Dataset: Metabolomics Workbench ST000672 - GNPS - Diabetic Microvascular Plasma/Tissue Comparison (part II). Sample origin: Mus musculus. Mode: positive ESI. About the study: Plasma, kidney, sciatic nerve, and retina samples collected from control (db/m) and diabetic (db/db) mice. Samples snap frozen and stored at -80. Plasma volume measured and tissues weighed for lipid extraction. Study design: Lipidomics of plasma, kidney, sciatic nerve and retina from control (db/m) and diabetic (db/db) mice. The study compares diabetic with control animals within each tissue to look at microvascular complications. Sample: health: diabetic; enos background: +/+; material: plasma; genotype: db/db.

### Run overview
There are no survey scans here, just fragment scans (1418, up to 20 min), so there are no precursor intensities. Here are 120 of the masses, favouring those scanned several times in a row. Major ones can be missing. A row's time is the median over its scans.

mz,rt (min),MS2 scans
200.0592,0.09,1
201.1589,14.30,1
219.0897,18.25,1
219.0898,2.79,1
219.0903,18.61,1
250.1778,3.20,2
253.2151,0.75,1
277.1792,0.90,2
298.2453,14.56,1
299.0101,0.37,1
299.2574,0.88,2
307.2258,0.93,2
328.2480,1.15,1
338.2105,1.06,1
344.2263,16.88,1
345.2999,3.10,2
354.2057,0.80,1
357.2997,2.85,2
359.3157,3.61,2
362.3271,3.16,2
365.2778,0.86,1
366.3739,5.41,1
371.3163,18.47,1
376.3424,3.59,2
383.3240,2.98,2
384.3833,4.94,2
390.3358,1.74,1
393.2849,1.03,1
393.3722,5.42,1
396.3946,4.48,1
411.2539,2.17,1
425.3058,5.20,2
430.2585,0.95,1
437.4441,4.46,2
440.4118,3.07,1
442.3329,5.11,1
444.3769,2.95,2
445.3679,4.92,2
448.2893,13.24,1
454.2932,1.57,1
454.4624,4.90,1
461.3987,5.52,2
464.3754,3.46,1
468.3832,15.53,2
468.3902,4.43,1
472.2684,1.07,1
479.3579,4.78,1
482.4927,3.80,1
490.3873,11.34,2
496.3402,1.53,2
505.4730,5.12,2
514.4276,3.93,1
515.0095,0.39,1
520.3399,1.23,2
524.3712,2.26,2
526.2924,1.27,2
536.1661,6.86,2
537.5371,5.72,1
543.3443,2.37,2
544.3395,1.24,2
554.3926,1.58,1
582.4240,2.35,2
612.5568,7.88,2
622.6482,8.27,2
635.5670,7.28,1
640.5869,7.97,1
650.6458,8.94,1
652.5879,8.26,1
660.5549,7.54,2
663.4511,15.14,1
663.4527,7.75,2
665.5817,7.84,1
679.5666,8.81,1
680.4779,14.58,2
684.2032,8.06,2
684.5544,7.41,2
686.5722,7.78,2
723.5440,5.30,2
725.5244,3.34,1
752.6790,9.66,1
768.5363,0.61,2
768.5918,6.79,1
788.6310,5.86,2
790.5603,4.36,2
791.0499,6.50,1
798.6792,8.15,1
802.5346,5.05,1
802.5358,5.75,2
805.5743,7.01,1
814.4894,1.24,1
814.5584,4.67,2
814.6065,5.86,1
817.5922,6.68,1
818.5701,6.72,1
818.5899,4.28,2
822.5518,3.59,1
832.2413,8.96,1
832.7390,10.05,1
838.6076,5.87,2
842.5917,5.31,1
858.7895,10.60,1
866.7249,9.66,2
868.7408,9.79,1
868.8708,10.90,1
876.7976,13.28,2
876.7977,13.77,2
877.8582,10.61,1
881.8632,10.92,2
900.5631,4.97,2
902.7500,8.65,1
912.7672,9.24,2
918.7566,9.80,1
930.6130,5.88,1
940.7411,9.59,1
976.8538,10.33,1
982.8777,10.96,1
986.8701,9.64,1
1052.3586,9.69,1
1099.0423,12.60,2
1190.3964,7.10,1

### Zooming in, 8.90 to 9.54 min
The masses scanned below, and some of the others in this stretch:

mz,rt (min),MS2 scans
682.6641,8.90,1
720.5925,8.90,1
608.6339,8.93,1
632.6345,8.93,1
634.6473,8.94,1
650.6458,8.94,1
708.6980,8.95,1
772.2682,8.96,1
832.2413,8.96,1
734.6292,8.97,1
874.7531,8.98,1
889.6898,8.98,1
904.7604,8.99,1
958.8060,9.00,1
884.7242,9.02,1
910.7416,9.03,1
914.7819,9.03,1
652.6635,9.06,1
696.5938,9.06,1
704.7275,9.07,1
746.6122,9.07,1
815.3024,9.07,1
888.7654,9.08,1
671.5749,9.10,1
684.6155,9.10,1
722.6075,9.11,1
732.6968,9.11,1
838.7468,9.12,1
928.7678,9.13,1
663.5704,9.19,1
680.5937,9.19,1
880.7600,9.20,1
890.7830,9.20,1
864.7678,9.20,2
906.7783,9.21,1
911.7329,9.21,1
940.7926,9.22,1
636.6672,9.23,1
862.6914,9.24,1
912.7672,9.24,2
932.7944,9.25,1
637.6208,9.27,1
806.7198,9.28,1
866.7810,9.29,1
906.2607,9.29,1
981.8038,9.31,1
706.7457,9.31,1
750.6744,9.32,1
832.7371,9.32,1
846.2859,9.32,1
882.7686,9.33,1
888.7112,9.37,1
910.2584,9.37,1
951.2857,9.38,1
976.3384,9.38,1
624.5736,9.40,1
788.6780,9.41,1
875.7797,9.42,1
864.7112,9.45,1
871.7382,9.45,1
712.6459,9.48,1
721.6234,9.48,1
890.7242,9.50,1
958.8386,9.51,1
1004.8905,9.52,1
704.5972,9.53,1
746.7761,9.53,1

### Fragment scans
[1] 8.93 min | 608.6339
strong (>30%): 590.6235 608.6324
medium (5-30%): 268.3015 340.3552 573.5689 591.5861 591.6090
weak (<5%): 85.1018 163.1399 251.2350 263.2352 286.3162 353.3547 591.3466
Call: The ion is C40H82NO2+.
Annotated peaks: m/z 85.1018 C6H13+ | m/z 268.3015 C18H38N+ | m/z 590.6235 C40H80NO+ (H2O lost) | m/z 591.6090 C40H79O2+ (NH3 lost) | m/z 608.6324 C40H82NO2+ precursor

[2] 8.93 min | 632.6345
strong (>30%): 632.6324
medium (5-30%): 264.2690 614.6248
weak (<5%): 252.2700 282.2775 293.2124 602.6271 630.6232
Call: The ion is C42H82NO2+.
Annotated peaks: m/z 252.2700 C17H34N+ | m/z 264.2690 C18H34N+ | m/z 602.6271 C41H80NO+ (CH2O lost) | m/z 614.6248 C42H80NO+ (H2O lost) | m/z 632.6324 C42H82NO2+ precursor

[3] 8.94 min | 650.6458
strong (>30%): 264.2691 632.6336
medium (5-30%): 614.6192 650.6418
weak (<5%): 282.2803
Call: [M+H]+ of Cer 18:1;O2/24:0, C42H83NO3 (rule-based lipid annotation). Double-bond positions are not determined.
Annotated peaks: m/z 264.2691 C18H34N+ | m/z 282.2803 C18H36NO+ | m/z 632.6336 C42H82NO2+ (H2O lost) | m/z 650.6418 C42H84NO3+ precursor

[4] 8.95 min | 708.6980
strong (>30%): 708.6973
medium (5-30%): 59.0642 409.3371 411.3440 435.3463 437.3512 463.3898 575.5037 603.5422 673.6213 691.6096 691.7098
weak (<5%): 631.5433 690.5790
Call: Not annotated.

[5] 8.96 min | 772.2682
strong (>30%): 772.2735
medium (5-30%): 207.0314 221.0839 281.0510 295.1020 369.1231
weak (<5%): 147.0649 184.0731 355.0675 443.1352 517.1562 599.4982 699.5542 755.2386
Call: Likely siloxane background ion.

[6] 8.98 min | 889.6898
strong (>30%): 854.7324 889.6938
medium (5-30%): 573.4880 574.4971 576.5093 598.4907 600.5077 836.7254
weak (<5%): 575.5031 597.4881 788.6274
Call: Best ion formula, uncertain: C55H94NaO7+. This ion alone may not settle the call.

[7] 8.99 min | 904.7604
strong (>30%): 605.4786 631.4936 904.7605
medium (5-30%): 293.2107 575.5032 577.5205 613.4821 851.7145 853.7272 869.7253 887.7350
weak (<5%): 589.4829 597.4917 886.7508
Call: Best ion formula, uncertain: C55H102NO8+.
Annotated peaks: m/z 293.2107 C18H29O3+ | m/z 575.5032 C37H67O4+ | m/z 577.5205 C37H69O4+ | m/z 589.4829 C37H65O5+ | m/z 605.4786 C37H65O6+ | m/z 631.4936 C39H67O6+ | m/z 851.7145 C55H95O6+ (2 H2O + NH3 lost) | m/z 869.7253 C55H97O7+ (H2O + NH3 lost) | m/z 886.7508 C55H100NO7+ (H2O lost) | m/z 887.7350 C55H99O8+ (NH3 lost) | m/z 904.7605 C55H102NO8+ precursor

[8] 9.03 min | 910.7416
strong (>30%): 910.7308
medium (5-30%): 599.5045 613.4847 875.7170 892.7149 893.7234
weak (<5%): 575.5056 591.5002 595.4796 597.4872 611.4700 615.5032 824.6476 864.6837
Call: Best ion formula, uncertain: C55H101NNaO7+. This ion alone may not settle the call.
Annotated peaks: m/z 611.4700 C37H64NaO5+ | m/z 615.5032 C39H67O5+ | m/z 824.6476 C50H89NaO7+• | m/z 893.7234 C55H98NaO7+ (NH3 lost)

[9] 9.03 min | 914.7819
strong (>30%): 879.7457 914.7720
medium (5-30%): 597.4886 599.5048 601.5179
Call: Mass differences fit H2O + NH3 to 879.7457.

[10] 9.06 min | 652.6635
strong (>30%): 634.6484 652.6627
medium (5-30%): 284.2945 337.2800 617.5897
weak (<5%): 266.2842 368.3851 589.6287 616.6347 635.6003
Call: Candidate ion formulas, none certain: C42H86NO3+ 0.40. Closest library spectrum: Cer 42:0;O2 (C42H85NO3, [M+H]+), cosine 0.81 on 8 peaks; too weak to name it.

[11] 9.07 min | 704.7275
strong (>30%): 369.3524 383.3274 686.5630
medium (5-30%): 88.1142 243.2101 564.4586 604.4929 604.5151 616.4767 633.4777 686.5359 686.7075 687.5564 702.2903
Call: Best ion formula, uncertain: C47H94NO2+.

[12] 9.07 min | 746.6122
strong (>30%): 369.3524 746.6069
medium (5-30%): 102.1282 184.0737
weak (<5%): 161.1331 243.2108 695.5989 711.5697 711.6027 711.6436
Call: Likely the lipid CE 22:6;O2 (C49H76O4, [M+NH4]+).
Annotated peaks: m/z 161.1331 C12H17+ | m/z 243.2108 C18H27+ | m/z 369.3524 C27H45+ | m/z 711.5697 C49H75O3+ (H2O + NH3 lost) | m/z 746.6069 C49H80NO4+ precursor

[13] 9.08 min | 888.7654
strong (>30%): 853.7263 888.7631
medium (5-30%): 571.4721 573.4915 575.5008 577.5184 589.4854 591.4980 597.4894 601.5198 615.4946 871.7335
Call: Ion C55H102NO7+, likely [M+NH4]+ of C55H98O7; structure open.
Annotated peaks: m/z 571.4721 C37H63O4+ | m/z 573.4915 C37H65O4+ | m/z 577.5184 C37H69O4+ | m/z 589.4854 C37H65O5+ | m/z 591.4980 C37H67O5+ | m/z 601.5198 C39H69O4+ | m/z 853.7263 C55H97O6+ (H2O + NH3 lost) | m/z 888.7631 C55H102NO7+ precursor

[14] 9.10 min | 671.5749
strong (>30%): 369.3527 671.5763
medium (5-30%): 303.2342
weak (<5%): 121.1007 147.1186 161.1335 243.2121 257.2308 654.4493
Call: Likely the lipid CE 20:5 (C47H74O2, [M+H]+).
Annotated peaks: m/z 121.1007 C9H13+ | m/z 161.1335 C12H17+ | m/z 243.2121 C18H27+ | m/z 303.2342 C20H31O2+ | m/z 369.3527 C27H45+ | m/z 671.5763 C47H75O2+ precursor

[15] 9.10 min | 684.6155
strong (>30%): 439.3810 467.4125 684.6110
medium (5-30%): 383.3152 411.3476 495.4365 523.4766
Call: Level 3: TG 38:0 | C41H78O6 | [M+NH4]+. Only the total of carbons and double bonds is known.
Annotated peaks: m/z 383.3152 C23H43O4+ | m/z 411.3476 C25H47O4+ | m/z 439.3810 C27H51O4+ | m/z 467.4125 C29H55O4+ | m/z 523.4766 C33H63O4+ (C8H19NO2 lost) | m/z 684.6110 C41H82NO6+ precursor

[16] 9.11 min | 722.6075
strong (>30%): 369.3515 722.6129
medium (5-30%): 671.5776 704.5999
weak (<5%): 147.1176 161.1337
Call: Best ion formula, uncertain: C47H80NO4+.
Annotated peaks: m/z 147.1176 C11H15+ | m/z 161.1337 C12H17+ | m/z 369.3515 C27H45+ | m/z 704.5999 C47H78NO3+ (H2O lost) | m/z 722.6129 C47H80NO4+ precursor

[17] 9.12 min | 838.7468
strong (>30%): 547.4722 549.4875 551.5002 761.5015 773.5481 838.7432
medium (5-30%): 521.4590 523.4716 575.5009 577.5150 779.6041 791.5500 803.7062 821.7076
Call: The ion is C51H100NO7+. A better scan would help confirm this.

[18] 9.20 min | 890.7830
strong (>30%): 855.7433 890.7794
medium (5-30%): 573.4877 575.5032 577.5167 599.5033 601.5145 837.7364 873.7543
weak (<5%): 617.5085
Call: Ion C55H104NO7+, likely [M+NH4]+ of C55H100O7; structure open.
Annotated peaks: m/z 573.4877 C37H65O4+ | m/z 575.5032 C37H67O4+ | m/z 837.7364 C55H97O5+ (2 H2O + NH3 lost) | m/z 855.7433 C55H99O6+ (H2O + NH3 lost) | m/z 873.7543 C55H101O7+ (NH3 lost) | m/z 890.7794 C55H104NO7+ precursor

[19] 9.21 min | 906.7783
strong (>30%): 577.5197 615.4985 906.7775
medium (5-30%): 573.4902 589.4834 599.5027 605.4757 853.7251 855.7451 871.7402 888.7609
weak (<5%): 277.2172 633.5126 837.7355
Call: Best ion formula, uncertain: C55H104NO8+.
Annotated peaks: m/z 277.2172 C18H29O2+ | m/z 573.4902 C37H65O4+ | m/z 577.5197 C37H69O4+ | m/z 589.4834 C37H65O5+ | m/z 605.4757 C37H65O6+ | m/z 633.5126 C39H69O6+ | m/z 853.7251 C55H97O6+ (2 H2O + NH3 lost) | m/z 871.7402 C55H99O7+ (H2O + NH3 lost) | m/z 906.7775 C55H104NO8+ precursor

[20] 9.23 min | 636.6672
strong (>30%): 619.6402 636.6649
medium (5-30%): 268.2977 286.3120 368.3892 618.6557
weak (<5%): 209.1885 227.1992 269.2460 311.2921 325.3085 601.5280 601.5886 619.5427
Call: The ion is C42H86NO2+.
Chance of each structure for C42H85NO2 [M+H]+: N-(1-hydroxyoctadecan-2-yl)tetracosanamide, CCCCCCCCCCCCCCCCCCCCCCCC(=O)NC(CO)CCCCCCCCCCCCCCCC, p=15% | N-[(2S,3R)-3-hydroxyoctadecan-2-yl]tetracosanamide, CCCCCCCCCCCCCCCCCCCCCCCC(=O)NC(C)C(O)CCCCCCCCCCCCCCC, p=14% | not listed, p=71%
Annotated peaks: m/z 286.3120 C18H40NO+ | m/z 368.3892 C24H50NO+ | m/z 618.6557 C42H84NO+ (H2O lost) | m/z 619.6402 C42H83O2+ (NH3 lost) | m/z 636.6649 C42H86NO2+ precursor

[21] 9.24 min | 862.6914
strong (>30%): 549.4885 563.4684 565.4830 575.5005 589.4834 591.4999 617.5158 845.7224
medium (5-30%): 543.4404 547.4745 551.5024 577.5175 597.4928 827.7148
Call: The ion is C55H92NO6+. Likely class: Glycerolipids.
Annotated peaks: m/z 543.4404 C35H59O4+ | m/z 547.4745 C35H63O4+ | m/z 549.4885 C35H65O4+ | m/z 551.5024 C35H67O4+ | m/z 563.4684 C35H63O5+ | m/z 565.4830 C35H65O5+ | m/z 577.5175 C37H69O4+ | m/z 589.4834 C37H65O5+ | m/z 591.4999 C37H67O5+ | m/z 617.5158 C39H69O5+

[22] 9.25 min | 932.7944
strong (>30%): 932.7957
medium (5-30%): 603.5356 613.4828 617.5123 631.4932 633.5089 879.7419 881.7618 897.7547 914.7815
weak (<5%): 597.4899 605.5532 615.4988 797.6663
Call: The ion is C57H106NO8+.
Annotated peaks: m/z 603.5356 C39H71O4+ | m/z 605.5532 C39H73O4+ | m/z 615.4988 C39H67O5+ | m/z 617.5123 C39H69O5+ | m/z 631.4932 C39H67O6+ | m/z 633.5089 C39H69O6+ | m/z 879.7419 C57H99O6+ (2 H2O + NH3 lost) | m/z 897.7547 C57H101O7+ (H2O + NH3 lost) | m/z 914.7815 C57H104NO7+ (H2O lost) | m/z 932.7957 C57H106NO8+ precursor

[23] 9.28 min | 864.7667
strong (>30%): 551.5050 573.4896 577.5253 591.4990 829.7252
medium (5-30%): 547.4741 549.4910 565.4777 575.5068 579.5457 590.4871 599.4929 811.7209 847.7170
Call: Ion C53H102NO7+, likely [M+NH4]+ of C53H98O7; structure open.
Annotated peaks: m/z 547.4741 C35H63O4+ | m/z 549.4910 C35H65O4+ | m/z 551.5050 C35H67O4+ | m/z 575.5068 C37H67O4+ | m/z 591.4990 C37H67O5+ | m/z 599.4929 C35H67O7+ | m/z 811.7209 C53H95O5+ (2 H2O + NH3 lost) | m/z 829.7252 C53H97O6+ (H2O + NH3 lost)

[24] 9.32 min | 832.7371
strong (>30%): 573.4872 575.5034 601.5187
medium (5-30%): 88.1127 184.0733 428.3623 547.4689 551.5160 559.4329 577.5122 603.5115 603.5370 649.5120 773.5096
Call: The ion is C52H98NO6+.
Annotated peaks: m/z 573.4872 C37H65O4+ | m/z 575.5034 C37H67O4+ | m/z 601.5187 C39H69O4+ | m/z 603.5370 C39H71O4+

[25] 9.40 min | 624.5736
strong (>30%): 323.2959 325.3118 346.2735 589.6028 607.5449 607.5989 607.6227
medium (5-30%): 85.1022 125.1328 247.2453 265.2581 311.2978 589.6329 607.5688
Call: Best ion formula, uncertain: C42H74NO2+.
Annotated peaks: m/z 85.1022 C6H13+ | m/z 125.1328 C9H17+ | m/z 323.2959 C21H39O2+ | m/z 325.3118 C21H41O2+ | m/z 346.2735 C22H36NO2+ | m/z 607.5449 C42H71O2+ (NH3 lost) | m/z 607.5688 C42H73NO+•

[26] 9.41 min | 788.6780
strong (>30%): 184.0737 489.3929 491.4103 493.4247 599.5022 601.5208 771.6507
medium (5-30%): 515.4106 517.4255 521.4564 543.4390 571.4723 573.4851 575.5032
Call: triacylglycerol; TG 46:4; C49H86O6; [M+NH4]+. Only the total of carbons and double bonds is known.
Annotated peaks: m/z 489.3929 C31H53O4+ | m/z 491.4103 C31H55O4+ | m/z 493.4247 C31H57O4+ | m/z 515.4106 C33H55O4+ | m/z 517.4255 C33H57O4+ | m/z 521.4564 C33H61O4+ | m/z 543.4390 C35H59O4+ | m/z 571.4723 C37H63O4+ | m/z 575.5032 C37H67O4+ | m/z 599.5022 C39H67O4+ (C10H23NO2 lost) | m/z 601.5208 C39H69O4+ (C10H21NO2 lost) | m/z 771.6507 C49H87O6+ (NH3 lost)

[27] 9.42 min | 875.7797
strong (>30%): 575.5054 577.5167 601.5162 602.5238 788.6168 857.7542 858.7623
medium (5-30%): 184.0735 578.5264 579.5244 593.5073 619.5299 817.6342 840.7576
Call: Best ion formula, uncertain: C54H103N2O6+. This ion alone may not settle the call.
Annotated peaks: m/z 575.5054 C37H67O4+ | m/z 577.5167 C32H69N2O6+ | m/z 601.5162 C34H69N2O6+ | m/z 619.5299 C39H71O5+ | m/z 857.7542 C54H99NO6+• | m/z 858.7623 C54H100NO6+ (NH3 lost)

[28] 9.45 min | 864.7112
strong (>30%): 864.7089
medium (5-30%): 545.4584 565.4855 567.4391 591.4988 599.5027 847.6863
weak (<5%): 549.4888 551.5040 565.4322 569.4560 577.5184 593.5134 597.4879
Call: Lipid: TG 52:8 (C55H90O6, [M+NH4]+).
Annotated peaks: m/z 545.4584 C35H61O4+ | m/z 549.4888 C35H65O4+ | m/z 551.5040 C35H67O4+ | m/z 565.4322 C33H59NO6+• | m/z 565.4855 C35H65O5+ | m/z 567.4391 C37H59O4+ | m/z 569.4560 C37H61O4+ | m/z 577.5184 C37H69O4+ | m/z 591.4988 C37H67O5+ | m/z 593.5134 C37H69O5+ | m/z 597.4879 C39H65O4+ | m/z 599.5027 C39H67O4+ | m/z 847.6863 C55H91O6+ (NH3 lost) | m/z 864.7089 C55H94NO6+ precursor

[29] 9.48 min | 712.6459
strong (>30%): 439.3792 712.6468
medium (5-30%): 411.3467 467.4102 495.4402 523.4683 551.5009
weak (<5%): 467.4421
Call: Level 3: TG 40:0 | C43H82O6 | [M+NH4]+.
Annotated peaks: m/z 411.3467 C25H47O4+ | m/z 439.3792 C27H51O4+ | m/z 467.4102 C29H55O4+ | m/z 495.4402 C31H59O4+ | m/z 712.6468 C43H86NO6+ precursor

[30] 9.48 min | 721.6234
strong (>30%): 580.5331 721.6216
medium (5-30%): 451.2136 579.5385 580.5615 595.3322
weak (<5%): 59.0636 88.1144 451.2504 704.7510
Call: Best ion formula, uncertain: C47H81N2O3+. This ion alone may not settle the call.
Annotated peaks: m/z 579.5385 C40H69NO+• | m/z 580.5331 C39H68N2O+• | m/z 580.5615 C41H72O+• | m/z 721.6216 C47H81N2O3+ precursor

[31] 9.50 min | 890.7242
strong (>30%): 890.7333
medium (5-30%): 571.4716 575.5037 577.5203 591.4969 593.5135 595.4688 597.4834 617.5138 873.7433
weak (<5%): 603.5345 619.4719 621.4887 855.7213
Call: triacylglycerol; TG 54:9; C57H92O6; [M+NH4]+. Only the total of carbons and double bonds is known.
Annotated peaks: m/z 571.4716 C37H63O4+ | m/z 575.5037 C37H67O4+ | m/z 577.5203 C37H69O4+ | m/z 591.4969 C37H67O5+ | m/z 593.5135 C37H69O5+ | m/z 603.5345 C39H71O4+ | m/z 617.5138 C39H69O5+ | m/z 619.4719 C41H63O4+ | m/z 621.4887 C41H65O4+ | m/z 890.7333 C57H96NO6+ precursor

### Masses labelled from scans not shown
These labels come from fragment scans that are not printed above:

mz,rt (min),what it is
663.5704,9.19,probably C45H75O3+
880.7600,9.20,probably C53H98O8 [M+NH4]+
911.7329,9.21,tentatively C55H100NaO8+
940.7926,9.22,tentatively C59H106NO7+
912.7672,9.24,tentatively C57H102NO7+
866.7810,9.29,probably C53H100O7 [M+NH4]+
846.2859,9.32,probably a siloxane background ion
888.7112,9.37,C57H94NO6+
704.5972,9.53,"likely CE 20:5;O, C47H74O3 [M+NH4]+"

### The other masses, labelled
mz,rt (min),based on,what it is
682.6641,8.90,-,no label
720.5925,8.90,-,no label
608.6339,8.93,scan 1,C40H82NO2+
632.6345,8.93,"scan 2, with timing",probably [M+H-H2O]+ of the molecule that gives 650.6458 (Cer 18:1;O2/24:0)
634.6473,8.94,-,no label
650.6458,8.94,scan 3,"Cer 18:1;O2/24:0, C42H83NO3 [M+H]+"
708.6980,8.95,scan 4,no label
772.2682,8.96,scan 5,probably a siloxane background ion
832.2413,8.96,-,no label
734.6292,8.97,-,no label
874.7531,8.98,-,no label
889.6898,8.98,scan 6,tentatively C55H94NaO7+
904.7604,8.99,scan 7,tentatively C55H102NO8+
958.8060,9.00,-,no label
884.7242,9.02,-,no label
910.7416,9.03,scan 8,tentatively C55H101NNaO7+
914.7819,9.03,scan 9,no label
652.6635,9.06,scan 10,no label
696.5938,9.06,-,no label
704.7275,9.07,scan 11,tentatively C47H94NO2+
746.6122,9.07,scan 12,"likely CE 22:6;O2, C49H76O4 [M+NH4]+"
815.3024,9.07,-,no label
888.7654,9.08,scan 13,probably C55H98O7 [M+NH4]+
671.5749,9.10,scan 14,"likely CE 20:5, C47H74O2 [M+H]+"
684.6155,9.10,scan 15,"TG 38:0, C41H78O6 [M+NH4]+"
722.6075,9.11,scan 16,tentatively C47H80NO4+
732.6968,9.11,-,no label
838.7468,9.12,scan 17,probably C51H100NO7+
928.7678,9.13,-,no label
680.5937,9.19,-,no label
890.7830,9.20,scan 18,probably C55H100O7 [M+NH4]+
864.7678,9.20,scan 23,probably C53H98O7 [M+NH4]+
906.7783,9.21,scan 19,tentatively C55H104NO8+
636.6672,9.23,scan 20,C42H86NO2+
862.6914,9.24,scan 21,C55H92NO6+
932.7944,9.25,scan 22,C57H106NO8+
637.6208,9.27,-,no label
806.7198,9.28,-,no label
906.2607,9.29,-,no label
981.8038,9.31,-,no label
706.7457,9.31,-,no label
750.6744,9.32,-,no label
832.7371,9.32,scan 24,C52H98NO6+
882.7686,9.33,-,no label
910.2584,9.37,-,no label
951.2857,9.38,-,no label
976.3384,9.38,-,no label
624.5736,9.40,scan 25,tentatively C42H74NO2+
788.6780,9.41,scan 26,"TG 46:4, C49H86O6 [M+NH4]+"
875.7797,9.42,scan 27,tentatively C54H103N2O6+
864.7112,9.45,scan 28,"TG 52:8, C55H90O6 [M+NH4]+"
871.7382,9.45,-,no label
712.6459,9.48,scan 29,"TG 40:0, C43H82O6 [M+NH4]+"
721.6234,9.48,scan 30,tentatively C47H81N2O3+
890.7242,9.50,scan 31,"TG 54:9, C57H92O6 [M+NH4]+"
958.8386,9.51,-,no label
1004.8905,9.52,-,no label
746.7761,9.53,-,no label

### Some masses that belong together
- At 8.94 min, 2 masses probably come from one molecule, Cer 18:1;O2/24:0 (C42H83NO3): 650.6458 [M+H]+ and 632.6345 [M+H-H2O]+.